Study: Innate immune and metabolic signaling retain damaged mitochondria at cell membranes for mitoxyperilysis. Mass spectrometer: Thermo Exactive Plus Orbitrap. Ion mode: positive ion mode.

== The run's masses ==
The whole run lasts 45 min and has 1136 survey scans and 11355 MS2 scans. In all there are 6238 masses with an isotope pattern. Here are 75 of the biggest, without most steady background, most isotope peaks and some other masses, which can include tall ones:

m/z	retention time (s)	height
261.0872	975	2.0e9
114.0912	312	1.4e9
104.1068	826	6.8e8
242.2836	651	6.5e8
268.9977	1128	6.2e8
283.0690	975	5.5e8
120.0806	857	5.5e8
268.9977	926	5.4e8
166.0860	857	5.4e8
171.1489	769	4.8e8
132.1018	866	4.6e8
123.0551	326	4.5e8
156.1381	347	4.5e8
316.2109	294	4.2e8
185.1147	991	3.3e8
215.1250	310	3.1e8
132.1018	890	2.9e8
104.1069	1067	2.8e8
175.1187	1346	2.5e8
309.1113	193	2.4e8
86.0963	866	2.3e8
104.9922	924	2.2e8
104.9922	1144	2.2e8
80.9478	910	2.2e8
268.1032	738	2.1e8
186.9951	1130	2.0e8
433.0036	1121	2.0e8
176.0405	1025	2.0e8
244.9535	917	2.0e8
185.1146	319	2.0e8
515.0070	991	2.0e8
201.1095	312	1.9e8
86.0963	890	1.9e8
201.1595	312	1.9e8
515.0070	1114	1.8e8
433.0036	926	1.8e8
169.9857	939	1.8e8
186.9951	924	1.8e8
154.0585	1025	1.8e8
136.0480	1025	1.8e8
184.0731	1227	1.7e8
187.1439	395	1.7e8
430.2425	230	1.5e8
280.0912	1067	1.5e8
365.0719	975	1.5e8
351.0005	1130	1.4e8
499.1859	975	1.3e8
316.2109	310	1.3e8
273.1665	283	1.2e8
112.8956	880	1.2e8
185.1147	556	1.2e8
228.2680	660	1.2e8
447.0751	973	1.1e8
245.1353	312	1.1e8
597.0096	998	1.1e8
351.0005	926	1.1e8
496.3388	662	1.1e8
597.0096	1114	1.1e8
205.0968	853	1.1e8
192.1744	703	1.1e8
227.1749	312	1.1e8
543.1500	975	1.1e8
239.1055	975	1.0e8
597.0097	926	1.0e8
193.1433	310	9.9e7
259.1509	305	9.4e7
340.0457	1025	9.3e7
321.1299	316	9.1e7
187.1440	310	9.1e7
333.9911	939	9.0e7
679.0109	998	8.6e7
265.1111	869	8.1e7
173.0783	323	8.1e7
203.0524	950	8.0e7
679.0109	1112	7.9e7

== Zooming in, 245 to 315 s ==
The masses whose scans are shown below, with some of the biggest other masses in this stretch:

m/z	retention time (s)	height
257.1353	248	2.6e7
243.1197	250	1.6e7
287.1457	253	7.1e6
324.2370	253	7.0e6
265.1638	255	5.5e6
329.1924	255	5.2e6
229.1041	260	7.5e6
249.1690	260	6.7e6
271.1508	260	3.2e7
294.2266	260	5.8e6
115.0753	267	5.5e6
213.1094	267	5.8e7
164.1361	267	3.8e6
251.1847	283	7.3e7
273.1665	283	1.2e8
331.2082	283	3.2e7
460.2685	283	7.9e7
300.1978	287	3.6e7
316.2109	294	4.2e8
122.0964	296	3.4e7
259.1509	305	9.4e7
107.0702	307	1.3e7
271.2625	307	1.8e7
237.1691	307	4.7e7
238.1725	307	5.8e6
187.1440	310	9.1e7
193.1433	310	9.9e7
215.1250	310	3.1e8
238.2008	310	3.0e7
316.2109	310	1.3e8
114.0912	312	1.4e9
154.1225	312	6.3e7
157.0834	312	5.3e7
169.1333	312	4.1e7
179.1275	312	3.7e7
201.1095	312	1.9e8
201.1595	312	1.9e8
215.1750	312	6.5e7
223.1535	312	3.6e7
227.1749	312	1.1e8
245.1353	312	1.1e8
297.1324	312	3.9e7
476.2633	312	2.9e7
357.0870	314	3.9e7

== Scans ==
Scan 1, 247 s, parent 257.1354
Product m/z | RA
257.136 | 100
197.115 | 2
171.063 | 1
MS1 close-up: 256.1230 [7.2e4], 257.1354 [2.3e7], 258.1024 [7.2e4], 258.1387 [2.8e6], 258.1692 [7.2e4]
Ion C11H22NaO5+, likely [M+Na]+ of C11H22O5; structure open. This ion alone may not settle the call. Confidence 0.91.
Peaks: 257.136 C11H22NaO5+ precursor; 197.115 C9H18NaO3+; 171.063 C6H12NaO4+

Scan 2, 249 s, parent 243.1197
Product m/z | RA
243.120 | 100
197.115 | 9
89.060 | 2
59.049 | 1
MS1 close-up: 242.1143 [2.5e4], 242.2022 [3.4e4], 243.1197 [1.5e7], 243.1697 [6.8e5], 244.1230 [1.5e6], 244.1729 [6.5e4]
Composition C10H20NaO5+; not identified further. Confidence 1.00.
Peaks: 243.120 C10H20NaO5+ precursor; 197.115 C9H18NaO3+; 89.060 C4H9O2+; 59.049 C3H7O+
Possible structures for C10H20O5 [M+Na]+ (probability): 0.11 15-Crown-5, C1COCCOCCOCCOCCO1; 0.89 none of these

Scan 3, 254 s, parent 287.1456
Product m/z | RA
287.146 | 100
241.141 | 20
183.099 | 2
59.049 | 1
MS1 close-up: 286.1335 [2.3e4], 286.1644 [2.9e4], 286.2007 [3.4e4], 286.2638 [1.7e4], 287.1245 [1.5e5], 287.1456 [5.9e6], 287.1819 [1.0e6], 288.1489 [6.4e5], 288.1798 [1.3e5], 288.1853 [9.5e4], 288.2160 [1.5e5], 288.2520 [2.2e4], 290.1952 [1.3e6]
Composition C12H24NaO6+; not identified further. This ion alone may not settle the call. Confidence 0.97.
Peaks: 287.146 C12H24NaO6+ precursor; 241.141 C11H22NaO4+; 183.099 C8H16NaO3+

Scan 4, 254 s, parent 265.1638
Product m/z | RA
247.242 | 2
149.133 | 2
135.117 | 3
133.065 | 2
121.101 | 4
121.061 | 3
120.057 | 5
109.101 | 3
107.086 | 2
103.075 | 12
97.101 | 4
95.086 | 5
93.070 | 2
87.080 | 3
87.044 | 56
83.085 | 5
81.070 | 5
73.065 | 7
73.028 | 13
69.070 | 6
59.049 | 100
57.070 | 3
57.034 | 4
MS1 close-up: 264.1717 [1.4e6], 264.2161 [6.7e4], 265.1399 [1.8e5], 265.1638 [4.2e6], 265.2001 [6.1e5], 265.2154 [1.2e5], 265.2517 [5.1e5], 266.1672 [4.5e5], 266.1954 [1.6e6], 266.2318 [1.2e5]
Composition C12H25O6+; not identified further. Confidence 0.99.
Peaks: 103.075 C5H11O2+; 95.086 C7H11+; 87.044 C4H7O2+; 83.085 C6H11+; 81.070 C6H9+; 73.065 C4H9O+; 73.028 C3H5O2+; 69.070 C5H9+; 59.049 C3H7O+; 57.034 C3H5O+

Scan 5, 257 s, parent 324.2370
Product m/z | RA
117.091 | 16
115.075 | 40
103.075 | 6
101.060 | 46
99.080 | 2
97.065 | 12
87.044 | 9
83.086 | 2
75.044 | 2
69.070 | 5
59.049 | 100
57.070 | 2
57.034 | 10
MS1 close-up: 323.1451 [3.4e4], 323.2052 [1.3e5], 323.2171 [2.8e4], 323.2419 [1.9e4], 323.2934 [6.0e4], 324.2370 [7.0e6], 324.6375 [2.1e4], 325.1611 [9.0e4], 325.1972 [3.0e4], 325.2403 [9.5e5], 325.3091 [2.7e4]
Best ion formula, uncertain: C15H34NO6+. Confidence 0.75.
Peaks: 117.091 C6H13O2+; 115.075 C6H11O2+; 103.075 C5H11O2+; 101.060 C5H9O2+; 97.065 C6H9O+; 87.044 C4H7O2+; 69.070 C5H9+; 59.049 C3H7O+; 57.034 C3H5O+

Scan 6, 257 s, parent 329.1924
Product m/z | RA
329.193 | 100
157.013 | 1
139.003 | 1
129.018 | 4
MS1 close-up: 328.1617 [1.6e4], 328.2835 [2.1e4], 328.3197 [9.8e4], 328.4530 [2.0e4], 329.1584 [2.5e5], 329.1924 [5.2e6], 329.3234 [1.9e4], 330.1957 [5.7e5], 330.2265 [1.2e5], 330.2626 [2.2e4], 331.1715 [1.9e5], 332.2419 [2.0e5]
Best ion formula, uncertain: C15H30NaO6+. This ion alone may not settle the call. Confidence 0.74.
Peaks: 329.193 C15H30NaO6+ precursor; 129.018 C5H5O4+

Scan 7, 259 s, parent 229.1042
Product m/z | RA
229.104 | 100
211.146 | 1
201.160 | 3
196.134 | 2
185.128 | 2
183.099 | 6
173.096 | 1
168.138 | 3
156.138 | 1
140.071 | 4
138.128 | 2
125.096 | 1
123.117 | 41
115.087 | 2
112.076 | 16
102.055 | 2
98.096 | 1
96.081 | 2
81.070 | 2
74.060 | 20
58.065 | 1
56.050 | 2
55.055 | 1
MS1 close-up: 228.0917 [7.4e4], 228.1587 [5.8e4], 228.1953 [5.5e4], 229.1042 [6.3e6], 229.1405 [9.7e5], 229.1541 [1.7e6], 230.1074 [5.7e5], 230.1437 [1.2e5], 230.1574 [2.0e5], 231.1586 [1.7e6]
Ion C9H18NaO5+, likely [M+Na]+ of C9H18O5; structure open. This ion alone may not settle the call. Confidence 0.77.
Peaks: 229.104 C9H18NaO5+ precursor; 183.099 C8H16NaO3+; 81.070 C6H9+

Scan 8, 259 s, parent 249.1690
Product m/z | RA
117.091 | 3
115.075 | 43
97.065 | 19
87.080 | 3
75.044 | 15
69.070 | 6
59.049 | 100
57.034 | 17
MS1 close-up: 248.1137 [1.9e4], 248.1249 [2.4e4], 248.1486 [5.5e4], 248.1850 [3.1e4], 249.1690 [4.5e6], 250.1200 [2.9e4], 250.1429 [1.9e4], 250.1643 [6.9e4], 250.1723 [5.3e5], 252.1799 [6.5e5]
Ion C12H25O5+, likely [M+H]+ of C12H24O5; structure open. Confidence 0.98. Class: Organooxygen compounds.
Peaks: 115.075 C6H11O2+; 97.065 C6H9O+; 75.044 C3H7O2+; 69.070 C5H9+; 59.049 C3H7O+; 57.034 C3H5O+

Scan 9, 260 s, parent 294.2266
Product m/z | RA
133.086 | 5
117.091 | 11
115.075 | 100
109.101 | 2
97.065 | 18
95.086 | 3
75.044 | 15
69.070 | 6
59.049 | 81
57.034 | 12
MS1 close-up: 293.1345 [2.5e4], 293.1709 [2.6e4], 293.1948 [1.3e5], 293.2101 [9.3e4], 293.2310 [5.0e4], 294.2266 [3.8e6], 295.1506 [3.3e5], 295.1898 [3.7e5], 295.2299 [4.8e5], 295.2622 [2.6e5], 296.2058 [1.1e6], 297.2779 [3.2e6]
Composition C14H32NO5+; not identified further. Confidence 0.98.
Peaks: 133.086 C6H13O3+; 117.091 C6H13O2+; 115.075 C6H11O2+; 97.065 C6H9O+; 75.044 C3H7O2+; 69.070 C5H9+; 59.049 C3H7O+; 57.034 C3H5O+

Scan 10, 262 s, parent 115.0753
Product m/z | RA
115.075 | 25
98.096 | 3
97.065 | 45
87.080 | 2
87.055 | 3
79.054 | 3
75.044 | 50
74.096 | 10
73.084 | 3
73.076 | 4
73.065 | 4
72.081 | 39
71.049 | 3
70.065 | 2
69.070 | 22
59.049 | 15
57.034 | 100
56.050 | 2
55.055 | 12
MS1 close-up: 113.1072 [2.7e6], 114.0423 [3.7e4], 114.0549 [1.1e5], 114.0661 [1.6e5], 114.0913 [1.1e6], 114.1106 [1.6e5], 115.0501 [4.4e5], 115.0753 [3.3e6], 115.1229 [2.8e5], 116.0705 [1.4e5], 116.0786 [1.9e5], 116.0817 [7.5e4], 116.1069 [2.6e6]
Ion C6H11O2+, likely [M+H]+ of C6H10O2; structure open. Confidence 0.93.
Peaks: 115.075 C6H11O2+ precursor; 97.065 C6H9O+; 75.044 C3H7O2+; 73.065 C4H9O+; 69.070 C5H9+; 59.049 C3H7O+; 57.034 C3H5O+; 55.055 C4H7+
Possible structures for C6H10O2 [M+H]+ (probability): 0.09 Hexane-2,5-dione, CC(=O)CCC(C)=O; 0.08 4-hydroxyhex-4-en-2-one, CC=C(O)CC(C)=O; 0.04 1-prop-1-en-2-yloxypropan-2-one, C=C(C)OCC(C)=O; 0.79 none of these

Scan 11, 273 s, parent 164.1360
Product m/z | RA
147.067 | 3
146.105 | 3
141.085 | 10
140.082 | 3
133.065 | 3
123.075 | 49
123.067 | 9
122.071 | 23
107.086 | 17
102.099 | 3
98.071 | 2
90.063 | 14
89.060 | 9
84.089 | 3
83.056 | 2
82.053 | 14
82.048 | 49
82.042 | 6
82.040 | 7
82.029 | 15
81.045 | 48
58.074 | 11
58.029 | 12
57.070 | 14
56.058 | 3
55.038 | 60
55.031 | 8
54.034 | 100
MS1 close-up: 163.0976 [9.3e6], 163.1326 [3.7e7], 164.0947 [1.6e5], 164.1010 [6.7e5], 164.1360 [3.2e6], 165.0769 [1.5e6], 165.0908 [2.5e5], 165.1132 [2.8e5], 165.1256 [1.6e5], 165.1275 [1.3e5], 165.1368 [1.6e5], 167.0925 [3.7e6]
Formula: undetermined. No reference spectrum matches.

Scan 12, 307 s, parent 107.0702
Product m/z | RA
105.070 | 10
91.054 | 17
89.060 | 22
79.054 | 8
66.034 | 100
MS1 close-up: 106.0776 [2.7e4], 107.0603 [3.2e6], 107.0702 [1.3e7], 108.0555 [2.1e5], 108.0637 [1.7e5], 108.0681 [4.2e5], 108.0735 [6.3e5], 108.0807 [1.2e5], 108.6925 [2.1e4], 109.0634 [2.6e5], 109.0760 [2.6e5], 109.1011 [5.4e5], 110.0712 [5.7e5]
Composition C4H11O3+; not identified further. Some main peaks are unassigned, so the spectrum may be mixed.

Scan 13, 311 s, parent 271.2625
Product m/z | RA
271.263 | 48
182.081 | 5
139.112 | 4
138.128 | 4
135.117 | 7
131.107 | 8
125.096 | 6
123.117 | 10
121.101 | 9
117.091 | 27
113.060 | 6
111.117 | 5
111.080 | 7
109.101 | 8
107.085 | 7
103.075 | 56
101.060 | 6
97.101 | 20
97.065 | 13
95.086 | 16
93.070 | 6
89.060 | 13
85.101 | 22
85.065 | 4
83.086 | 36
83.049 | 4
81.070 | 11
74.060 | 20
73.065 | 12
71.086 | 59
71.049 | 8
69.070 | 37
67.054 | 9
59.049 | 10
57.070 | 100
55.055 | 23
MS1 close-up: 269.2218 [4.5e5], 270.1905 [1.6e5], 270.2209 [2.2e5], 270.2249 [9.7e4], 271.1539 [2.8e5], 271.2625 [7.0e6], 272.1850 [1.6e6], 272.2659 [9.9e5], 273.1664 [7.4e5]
Ion C17H35O2+, likely [M+H]+ of C17H34O2; structure open. Confidence 0.99. Class: Fatty Acyls.
Peaks: 271.263 C17H35O2+ precursor; 139.112 C9H15O+; 135.117 C10H15+; 131.107 C7H15O2+; 125.096 C8H13O+; 123.117 C9H15+; 121.101 C9H13+; 117.091 C6H13O2+; 111.117 C8H15+; 111.080 C7H11O+; 109.101 C8H13+; 107.085 C8H11+; 103.075 C5H11O2+; 101.060 C5H9O2+; 97.101 C7H13+; 97.065 C6H9O+; 95.086 C7H11+; 93.070 C7H9+; 85.101 C6H13+; 83.086 C6H11+; 81.070 C6H9+; 73.065 C4H9O+; 71.086 C5H11+; 71.049 C4H7O+; 69.070 C5H9+; 67.054 C5H7+; 59.049 C3H7O+; 57.070 C4H9+; 55.055 C4H7+
Possible structures for C17H34O2 [M+H]+ (probability): 0.19 Methyl hexadecanoate, CCCCCCCCCCCCCCCC(=O)OC; 0.81 none of these

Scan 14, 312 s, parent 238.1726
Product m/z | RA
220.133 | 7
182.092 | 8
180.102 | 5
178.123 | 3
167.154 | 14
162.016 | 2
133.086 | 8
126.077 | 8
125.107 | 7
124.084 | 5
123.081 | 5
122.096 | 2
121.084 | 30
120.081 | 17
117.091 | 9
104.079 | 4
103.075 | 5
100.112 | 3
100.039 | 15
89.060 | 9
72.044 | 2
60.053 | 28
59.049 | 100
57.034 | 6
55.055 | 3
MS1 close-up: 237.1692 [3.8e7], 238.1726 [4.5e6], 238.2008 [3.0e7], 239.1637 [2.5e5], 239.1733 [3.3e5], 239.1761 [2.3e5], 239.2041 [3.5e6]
Formula: undetermined. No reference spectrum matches. The spectrum may be mixed.

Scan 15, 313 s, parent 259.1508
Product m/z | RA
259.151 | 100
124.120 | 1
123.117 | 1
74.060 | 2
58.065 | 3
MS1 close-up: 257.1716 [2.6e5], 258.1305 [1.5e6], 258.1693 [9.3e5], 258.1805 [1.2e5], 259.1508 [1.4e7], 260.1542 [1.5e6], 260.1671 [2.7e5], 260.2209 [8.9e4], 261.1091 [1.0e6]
Composition C11H24NaO5+; not identified further. This ion alone may not settle the call.

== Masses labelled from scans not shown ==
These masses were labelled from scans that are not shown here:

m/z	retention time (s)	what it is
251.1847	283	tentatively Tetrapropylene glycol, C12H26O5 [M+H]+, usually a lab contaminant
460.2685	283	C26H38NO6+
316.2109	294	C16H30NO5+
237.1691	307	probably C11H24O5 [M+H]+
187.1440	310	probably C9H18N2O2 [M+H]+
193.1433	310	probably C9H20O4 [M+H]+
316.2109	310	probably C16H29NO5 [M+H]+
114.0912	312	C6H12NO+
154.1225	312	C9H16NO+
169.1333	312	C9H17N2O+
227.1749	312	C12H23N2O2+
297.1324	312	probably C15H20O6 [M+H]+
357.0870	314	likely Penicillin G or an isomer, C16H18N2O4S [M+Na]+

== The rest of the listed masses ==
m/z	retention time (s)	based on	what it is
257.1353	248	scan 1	probably C11H22O5 [M+Na]+
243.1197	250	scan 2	C10H20NaO5+
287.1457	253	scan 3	probably C12H24NaO6+
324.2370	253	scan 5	tentatively C15H34NO6+
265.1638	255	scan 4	C12H25O6+
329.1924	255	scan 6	tentatively C15H30NaO6+
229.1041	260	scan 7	probably C9H18O5 [M+Na]+
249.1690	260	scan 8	probably C12H24O5 [M+H]+, in a PEG-type series, so probably a contaminant
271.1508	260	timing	probably [M+Na]+ of the molecule that gives 249.1690 (C12H24O5), in a PEG-type series, so probably a contaminant
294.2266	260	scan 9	C14H32NO5+
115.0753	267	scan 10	probably C6H10O2 [M+H]+
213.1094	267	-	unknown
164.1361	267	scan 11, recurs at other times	unknown (perhaps background, or a peak's tail)
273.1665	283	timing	probably [M+Na]+ of the molecule that gives 251.1847 (tentatively Tetrapropylene glycol), usually a lab contaminant
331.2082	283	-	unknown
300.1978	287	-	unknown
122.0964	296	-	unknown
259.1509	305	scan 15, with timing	probably [M+Na]+ of the molecule that gives 237.1691 (C11H24O5)
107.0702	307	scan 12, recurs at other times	probably C4H11O3+ (the spectrum may be mixed) (perhaps background, or a peak's tail)
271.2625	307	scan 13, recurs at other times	probably C17H34O2 [M+H]+ (perhaps background, or a peak's tail)
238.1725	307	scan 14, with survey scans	probably an isotope peak of 237.1691
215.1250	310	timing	probably [M+Na]+ of the molecule that gives 193.1433 (C9H20O4)
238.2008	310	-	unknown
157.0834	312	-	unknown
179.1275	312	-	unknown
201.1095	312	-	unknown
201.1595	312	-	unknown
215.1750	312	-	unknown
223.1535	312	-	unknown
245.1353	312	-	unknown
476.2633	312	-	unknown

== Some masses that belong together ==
- At 260 s, 2 masses probably come from one molecule, C12H24O5, in a PEG-type series, so probably a contaminant: 249.1690 [M+H]+ and 271.1508 [M+Na]+.
- At 283 s, 2 masses probably come from one molecule, tentatively Tetrapropylene glycol (C12H26O5), usually a lab contaminant: 251.1847 [M+H]+ and 273.1665 [M+Na]+.
- At 307 s, 2 masses probably come from one molecule, C11H24O5: 237.1691 [M+H]+ and 259.1509 [M+Na]+.
- At 310 s, 2 masses probably come from one molecule, C9H20O4: 193.1433 [M+H]+ and 215.1250 [M+Na]+.